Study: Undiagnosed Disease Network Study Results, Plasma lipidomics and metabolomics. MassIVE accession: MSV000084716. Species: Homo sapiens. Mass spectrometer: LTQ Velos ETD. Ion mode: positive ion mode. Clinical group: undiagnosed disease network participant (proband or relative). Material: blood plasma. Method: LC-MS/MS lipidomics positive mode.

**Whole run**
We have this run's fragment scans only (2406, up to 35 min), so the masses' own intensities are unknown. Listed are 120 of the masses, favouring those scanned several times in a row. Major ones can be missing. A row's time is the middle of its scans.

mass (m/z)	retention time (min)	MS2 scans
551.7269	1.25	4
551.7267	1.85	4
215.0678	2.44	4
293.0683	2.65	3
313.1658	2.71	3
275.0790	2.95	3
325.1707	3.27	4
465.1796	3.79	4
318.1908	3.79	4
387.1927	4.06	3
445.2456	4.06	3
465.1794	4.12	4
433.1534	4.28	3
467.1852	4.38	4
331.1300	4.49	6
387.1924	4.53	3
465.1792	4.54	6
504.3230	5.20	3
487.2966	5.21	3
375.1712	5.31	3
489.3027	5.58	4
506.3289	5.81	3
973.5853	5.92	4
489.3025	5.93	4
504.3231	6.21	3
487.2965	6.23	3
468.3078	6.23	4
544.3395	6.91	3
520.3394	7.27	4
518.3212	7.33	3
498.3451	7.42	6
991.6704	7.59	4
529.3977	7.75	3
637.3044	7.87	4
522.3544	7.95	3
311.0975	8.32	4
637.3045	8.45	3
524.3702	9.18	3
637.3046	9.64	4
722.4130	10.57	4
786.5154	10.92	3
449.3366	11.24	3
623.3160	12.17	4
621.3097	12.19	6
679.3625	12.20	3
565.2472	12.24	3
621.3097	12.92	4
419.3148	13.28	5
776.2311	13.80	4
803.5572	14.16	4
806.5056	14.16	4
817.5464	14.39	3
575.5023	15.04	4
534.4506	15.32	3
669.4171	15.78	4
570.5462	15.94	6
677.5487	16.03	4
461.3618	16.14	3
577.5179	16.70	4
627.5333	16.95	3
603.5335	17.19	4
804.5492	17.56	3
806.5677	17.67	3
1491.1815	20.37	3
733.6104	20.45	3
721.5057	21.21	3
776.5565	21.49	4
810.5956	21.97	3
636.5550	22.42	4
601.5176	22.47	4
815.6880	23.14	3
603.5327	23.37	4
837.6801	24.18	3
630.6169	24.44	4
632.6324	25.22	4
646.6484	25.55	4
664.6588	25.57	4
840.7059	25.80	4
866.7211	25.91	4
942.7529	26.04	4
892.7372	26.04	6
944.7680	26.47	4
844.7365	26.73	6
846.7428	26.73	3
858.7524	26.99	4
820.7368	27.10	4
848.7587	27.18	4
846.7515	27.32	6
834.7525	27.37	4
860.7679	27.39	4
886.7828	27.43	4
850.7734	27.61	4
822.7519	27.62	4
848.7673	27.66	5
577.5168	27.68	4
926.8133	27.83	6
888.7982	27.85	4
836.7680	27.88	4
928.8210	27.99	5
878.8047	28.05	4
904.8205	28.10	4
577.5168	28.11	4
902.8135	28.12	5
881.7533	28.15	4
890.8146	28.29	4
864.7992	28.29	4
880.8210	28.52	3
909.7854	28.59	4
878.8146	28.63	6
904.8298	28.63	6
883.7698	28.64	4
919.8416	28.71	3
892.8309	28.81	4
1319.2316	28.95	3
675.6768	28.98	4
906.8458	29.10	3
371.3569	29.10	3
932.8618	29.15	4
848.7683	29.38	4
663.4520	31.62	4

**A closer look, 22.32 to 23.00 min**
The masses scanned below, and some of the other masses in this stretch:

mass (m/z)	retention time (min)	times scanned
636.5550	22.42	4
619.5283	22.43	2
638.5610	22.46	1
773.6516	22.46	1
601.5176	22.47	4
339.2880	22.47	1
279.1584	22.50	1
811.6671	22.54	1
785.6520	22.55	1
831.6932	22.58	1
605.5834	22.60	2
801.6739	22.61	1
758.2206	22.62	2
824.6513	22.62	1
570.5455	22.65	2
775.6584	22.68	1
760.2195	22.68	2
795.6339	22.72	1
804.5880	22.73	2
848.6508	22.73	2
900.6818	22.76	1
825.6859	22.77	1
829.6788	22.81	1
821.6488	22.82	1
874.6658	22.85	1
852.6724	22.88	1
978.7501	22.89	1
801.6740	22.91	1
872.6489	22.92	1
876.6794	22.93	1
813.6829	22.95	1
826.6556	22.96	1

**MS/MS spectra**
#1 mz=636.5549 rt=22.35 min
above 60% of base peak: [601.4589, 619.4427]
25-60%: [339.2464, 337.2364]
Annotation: Best ion formula, uncertain: C39H74NO5+. This scan alone may not settle the call. Some main peaks are unassigned, so the spectrum may be mixed.

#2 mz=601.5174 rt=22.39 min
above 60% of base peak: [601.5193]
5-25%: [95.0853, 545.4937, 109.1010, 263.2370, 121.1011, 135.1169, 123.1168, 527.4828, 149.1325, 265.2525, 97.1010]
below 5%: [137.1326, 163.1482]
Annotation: Best ion formula, uncertain: C39H69O4+. Estimated probability 0.85.
Assigned peaks: 95.0853 C7H11+ | 97.1010 C7H13+ | 109.1010 C8H13+ | 121.1011 C9H13+ | 123.1168 C9H15+ | 135.1169 C10H15+ | 137.1326 C10H17+ | 149.1325 C11H17+ | 163.1482 C12H19+ | 263.2370 C18H31O+ | 265.2525 C18H33O+ | 527.4828 C36H63O2+ | 545.4937 C36H65O3+ | 601.5193 C39H69O4+ precursor

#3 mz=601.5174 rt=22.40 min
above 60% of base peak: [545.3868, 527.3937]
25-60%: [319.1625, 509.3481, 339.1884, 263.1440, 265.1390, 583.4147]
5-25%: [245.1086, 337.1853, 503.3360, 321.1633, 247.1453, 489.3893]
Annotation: Best ion formula, uncertain: C39H69O4+. This scan alone may not settle the call. Some main peaks are unassigned, so the spectrum may be mixed.

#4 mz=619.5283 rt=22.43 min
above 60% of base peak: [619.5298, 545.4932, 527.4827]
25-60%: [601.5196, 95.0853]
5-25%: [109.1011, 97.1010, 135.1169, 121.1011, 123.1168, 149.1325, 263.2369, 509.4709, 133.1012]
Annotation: Likely formula C39H70O5 ([M+H]+, ion C39H71O5+). Estimated probability 0.85.
Assigned peaks: 95.0853 C7H11+ | 97.1010 C7H13+ | 109.1011 C8H13+ | 121.1011 C9H13+ | 123.1168 C9H15+ | 133.1012 C10H13+ | 135.1169 C10H15+ | 149.1325 C11H17+ | 263.2369 C18H31O+ | 509.4709 C36H61O+ | 527.4827 C36H63O2+ | 545.4932 C36H65O3+ | 601.5196 C39H69O4+ | 619.5298 C39H71O5+ precursor

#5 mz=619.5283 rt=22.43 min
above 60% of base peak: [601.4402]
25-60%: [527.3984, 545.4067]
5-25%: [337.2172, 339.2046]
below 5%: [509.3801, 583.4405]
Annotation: Composition C39H71O5+; not identified further. This scan alone may not settle the call. Some main peaks are unassigned, so the spectrum may be mixed.

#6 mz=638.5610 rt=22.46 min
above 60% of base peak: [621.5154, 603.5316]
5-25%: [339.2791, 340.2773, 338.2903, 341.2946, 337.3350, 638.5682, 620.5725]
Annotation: Best ion formula, uncertain: C39H74NO5+. The selected precursor is its M+2 isotope peak.

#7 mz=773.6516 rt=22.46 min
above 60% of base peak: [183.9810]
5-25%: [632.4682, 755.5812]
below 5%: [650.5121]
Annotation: Best ion formula, uncertain: C44H90N2O6P+.

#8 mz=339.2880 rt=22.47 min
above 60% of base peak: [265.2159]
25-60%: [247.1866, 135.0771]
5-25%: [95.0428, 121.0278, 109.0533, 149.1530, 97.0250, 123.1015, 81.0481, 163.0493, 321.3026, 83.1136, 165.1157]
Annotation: Best ion formula, uncertain: C21H39O3+. Some main peaks are unassigned, so the spectrum may be mixed.

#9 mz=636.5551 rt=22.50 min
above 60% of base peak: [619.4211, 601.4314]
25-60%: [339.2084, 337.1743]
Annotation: Elutes with scan 4, and the two masses fit one molecule, C39H70O5, as [M+H]+ there and [M+NH4]+ here. That would make the ion C39H74NO5+.

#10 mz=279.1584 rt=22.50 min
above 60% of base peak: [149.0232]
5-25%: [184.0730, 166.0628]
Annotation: [M+H]+ of C16H22O4; a weak lead is Dibutyl phthalate, CCCCOC(=O)c1ccccc1C(=O)OCCCC or something close to it. Estimated probability 0.51. Likely class: Benzene and substituted derivatives.
Assigned peaks: 149.0232 C8H5O3+

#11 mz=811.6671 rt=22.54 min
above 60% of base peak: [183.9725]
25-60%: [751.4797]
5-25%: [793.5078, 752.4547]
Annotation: Composition C47H92N2O6P+; not identified further. This scan alone may not settle the call. Some main peaks are unassigned, so the spectrum may be mixed.

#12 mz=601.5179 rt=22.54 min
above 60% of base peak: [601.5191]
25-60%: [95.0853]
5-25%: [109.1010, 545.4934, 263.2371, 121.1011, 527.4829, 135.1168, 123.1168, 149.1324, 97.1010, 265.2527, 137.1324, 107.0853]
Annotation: Comes out with scan 4, and the two masses fit one molecule, C39H70O5, as [M+H]+ there and [M+H-H2O]+ here. That would make the ion C39H69O4+.
Assigned peaks: 95.0853 C7H11+ | 97.1010 C7H13+ | 107.0853 C8H11+ | 109.1010 C8H13+ | 121.1011 C9H13+ | 123.1168 C9H15+ | 135.1168 C10H15+ | 137.1324 C10H17+ | 149.1324 C11H17+ | 263.2371 C18H31O+ | 265.2527 C18H33O+ | 527.4829 C36H63O2+ | 545.4934 C36H65O3+ | 601.5191 C39H69O4+ precursor

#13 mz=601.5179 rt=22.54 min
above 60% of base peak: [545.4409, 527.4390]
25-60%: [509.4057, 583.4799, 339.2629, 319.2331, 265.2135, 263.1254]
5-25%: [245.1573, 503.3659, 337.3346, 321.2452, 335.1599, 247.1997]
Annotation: Comes out with scan 4, and the two masses fit one molecule, C39H70O5, as [M+H]+ there and [M+H-H2O]+ here. The ion is then C39H69O4+.

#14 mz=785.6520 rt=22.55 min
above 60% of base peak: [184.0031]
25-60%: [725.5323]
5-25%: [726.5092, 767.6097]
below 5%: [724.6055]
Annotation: Best ion formula, uncertain: C45H90N2O6P+.

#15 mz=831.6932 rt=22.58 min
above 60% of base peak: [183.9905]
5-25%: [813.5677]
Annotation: Best ion formula, uncertain: C47H96N2O7P+. This scan alone may not settle the call.

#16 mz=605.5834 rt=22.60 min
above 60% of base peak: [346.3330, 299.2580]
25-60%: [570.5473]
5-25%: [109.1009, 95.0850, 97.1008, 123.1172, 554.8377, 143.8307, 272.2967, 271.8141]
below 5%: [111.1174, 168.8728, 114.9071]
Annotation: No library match. No formula scored well. Mass differences fit H2O + NH3 to 570.5473. Fragments with one fitting formula: 123.1172 C9H15+, 109.1009 C8H13+, 97.1008 C7H13+, 95.0850 C7H11+.

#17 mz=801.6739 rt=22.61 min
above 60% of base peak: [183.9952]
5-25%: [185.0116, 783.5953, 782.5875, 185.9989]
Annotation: Best ion formula, uncertain: C46H92N2O6P+. The selected precursor is its M+2 isotope peak.

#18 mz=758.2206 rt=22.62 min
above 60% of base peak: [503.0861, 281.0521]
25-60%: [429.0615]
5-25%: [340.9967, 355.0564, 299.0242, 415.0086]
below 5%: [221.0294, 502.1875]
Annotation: Reads as siloxane background ion. This scan alone may not settle the call. Estimated probability 0.93.

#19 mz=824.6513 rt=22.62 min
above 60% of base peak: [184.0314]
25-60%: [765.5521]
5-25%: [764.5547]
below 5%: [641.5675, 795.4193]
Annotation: Likely formula C48H90NO7P ([M+H]+, ion C48H91NO7P+). Estimated probability 0.93. Likely class: Glycerophospholipids. This scan alone may not settle the call.
Assigned peaks: 641.5675 C46H73O+

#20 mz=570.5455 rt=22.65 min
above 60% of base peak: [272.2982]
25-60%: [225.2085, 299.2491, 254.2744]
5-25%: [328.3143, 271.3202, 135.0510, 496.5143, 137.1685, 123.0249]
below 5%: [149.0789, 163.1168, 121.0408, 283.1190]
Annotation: Best ion formula, uncertain: C35H72NO4+. This scan alone may not settle the call. Some main peaks are unassigned, so the spectrum may be mixed.

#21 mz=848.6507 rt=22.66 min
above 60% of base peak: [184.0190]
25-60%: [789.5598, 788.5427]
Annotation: Best ion formula, uncertain: C50H91NO7P+. This scan alone may not settle the call. Some main peaks are unassigned, so the spectrum may be mixed.

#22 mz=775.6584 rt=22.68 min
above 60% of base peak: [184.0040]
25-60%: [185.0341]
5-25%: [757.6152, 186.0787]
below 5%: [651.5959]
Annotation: Best ion formula, uncertain: C44H90N2O6P+. The selected precursor is its M+2 isotope peak.

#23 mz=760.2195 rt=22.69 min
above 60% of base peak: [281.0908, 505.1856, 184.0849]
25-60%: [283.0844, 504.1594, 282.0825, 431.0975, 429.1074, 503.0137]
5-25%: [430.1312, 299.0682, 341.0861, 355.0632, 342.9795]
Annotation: Reads as siloxane background ion. This scan alone may not settle the call. Estimated probability 0.93.

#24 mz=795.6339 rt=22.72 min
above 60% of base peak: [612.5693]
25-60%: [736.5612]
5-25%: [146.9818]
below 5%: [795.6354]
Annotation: Likely formula C44H89N2O6P ([M+Na]+, ion C44H89N2NaO6P+). Estimated probability 0.76. Likely class: Sphingolipids.
Assigned peaks: 146.9818 C2H5NaO4P+ | 736.5612 C41H80NNaO6P+ | 795.6354 C44H89N2NaO6P+ precursor

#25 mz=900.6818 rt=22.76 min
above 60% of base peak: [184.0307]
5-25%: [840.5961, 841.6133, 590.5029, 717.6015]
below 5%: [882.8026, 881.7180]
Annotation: Likely the lipid PC O-46:8 (C54H94NO7P, [M+H]+). This scan alone may not settle the call. Estimated probability 0.70.
Assigned peaks: 841.6133 C51H86O7P+

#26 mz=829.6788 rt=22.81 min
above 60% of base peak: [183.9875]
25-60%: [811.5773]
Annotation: Best ion formula, uncertain: C47H94N2O7P+. This scan alone may not settle the call.

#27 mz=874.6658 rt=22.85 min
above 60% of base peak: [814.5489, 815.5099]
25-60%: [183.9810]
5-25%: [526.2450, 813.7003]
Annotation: Best ion formula, uncertain: C52H93NO7P+. This scan alone may not settle the call. Some main peaks are unassigned, so the spectrum may be mixed.

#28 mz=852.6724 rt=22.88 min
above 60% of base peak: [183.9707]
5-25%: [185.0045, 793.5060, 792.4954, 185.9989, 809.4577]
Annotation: Best ion formula, uncertain: C50H93NO7P+. The selected precursor is its M+2 isotope peak.

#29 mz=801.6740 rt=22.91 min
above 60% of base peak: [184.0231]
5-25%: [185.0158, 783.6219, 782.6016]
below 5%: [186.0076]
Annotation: Best ion formula, uncertain: C46H92N2O6P+. The selected precursor is its M+2 isotope peak.

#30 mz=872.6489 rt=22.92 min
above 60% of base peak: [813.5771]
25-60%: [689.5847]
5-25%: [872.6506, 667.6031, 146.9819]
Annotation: Likely formula C50H92NO7P ([M+Na]+, ion C50H92NNaO7P+). Estimated probability 0.97. Likely class: Glycerophospholipids.
Assigned peaks: 146.9819 C2H5NaO4P+ | 667.6031 C45H79O3+ | 813.5771 C47H83NaO7P+ | 872.6506 C50H92NNaO7P+ precursor

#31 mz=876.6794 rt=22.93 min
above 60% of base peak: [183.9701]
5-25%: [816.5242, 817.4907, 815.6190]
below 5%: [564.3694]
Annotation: Best ion formula, uncertain: C52H95NO7P+. This scan alone may not settle the call. Some main peaks are unassigned, so the spectrum may be mixed.

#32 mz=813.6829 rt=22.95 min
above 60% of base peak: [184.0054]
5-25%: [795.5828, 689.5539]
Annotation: Composition C47H94N2O6P+; not identified further. This scan alone may not settle the call. Some main peaks are unassigned, so the spectrum may be mixed.

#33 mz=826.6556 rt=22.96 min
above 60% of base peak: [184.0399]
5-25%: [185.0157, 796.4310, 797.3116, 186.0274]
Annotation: A weak lead: PC O-40:4, C48H90NO7P, [M+H]+. The selected precursor is its M+2 isotope peak. Estimated probability 0.53.

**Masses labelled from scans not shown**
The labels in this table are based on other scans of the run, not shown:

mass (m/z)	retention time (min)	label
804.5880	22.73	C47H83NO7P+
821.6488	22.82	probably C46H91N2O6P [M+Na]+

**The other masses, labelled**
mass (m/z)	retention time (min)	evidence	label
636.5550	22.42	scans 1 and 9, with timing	probably [M+NH4]+ of the molecule that gives 619.5283 (C39H70O5)
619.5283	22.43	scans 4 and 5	probably C39H70O5 [M+H]+
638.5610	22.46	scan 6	perhaps an isotope peak of C39H74NO5+
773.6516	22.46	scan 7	tentatively C44H90N2O6P+
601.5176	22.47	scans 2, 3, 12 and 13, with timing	probably [M+H-H2O]+ of the molecule that gives 619.5283 (C39H70O5)
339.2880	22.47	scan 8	tentatively C21H39O3+ (the spectrum may be mixed)
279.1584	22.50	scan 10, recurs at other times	tentatively Dibutyl phthalate or an isomer, C16H22O4 [M+H]+, usually a lab contaminant (perhaps background, or a peak's tail)
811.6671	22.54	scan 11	probably C47H92N2O6P+ (the spectrum may be mixed)
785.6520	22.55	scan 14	tentatively C45H90N2O6P+
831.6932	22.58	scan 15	tentatively C47H96N2O7P+
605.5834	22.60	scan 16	not assigned
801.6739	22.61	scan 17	perhaps an isotope peak of C46H92N2O6P+
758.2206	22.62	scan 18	probably a siloxane background ion
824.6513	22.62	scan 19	probably C48H90NO7P [M+H]+
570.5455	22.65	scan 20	tentatively C35H72NO4+ (the spectrum may be mixed)
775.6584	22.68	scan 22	perhaps an isotope peak of C44H90N2O6P+
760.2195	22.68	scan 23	probably a siloxane background ion
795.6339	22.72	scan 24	probably C44H89N2O6P [M+Na]+
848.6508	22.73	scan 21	tentatively C50H91NO7P+ (the spectrum may be mixed)
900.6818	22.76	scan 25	likely PC O-46:8, C54H94NO7P [M+H]+
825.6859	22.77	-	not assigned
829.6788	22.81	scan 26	tentatively C47H94N2O7P+
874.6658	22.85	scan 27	tentatively C52H93NO7P+ (the spectrum may be mixed)
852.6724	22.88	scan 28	perhaps an isotope peak of C50H93NO7P+
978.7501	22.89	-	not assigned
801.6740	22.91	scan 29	perhaps an isotope peak of C46H92N2O6P+
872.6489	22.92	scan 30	probably C50H92NO7P [M+Na]+
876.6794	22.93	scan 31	tentatively C52H95NO7P+ (the spectrum may be mixed)
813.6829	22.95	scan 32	probably C47H94N2O6P+ (the spectrum may be mixed)
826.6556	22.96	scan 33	perhaps an isotope peak of C48H91NO7P+

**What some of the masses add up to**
- At 22.43 min, 3 masses probably come from one molecule, C39H70O5: 619.5283 [M+H]+, 636.5550 [M+NH4]+ and 601.5176 [M+H-H2O]+.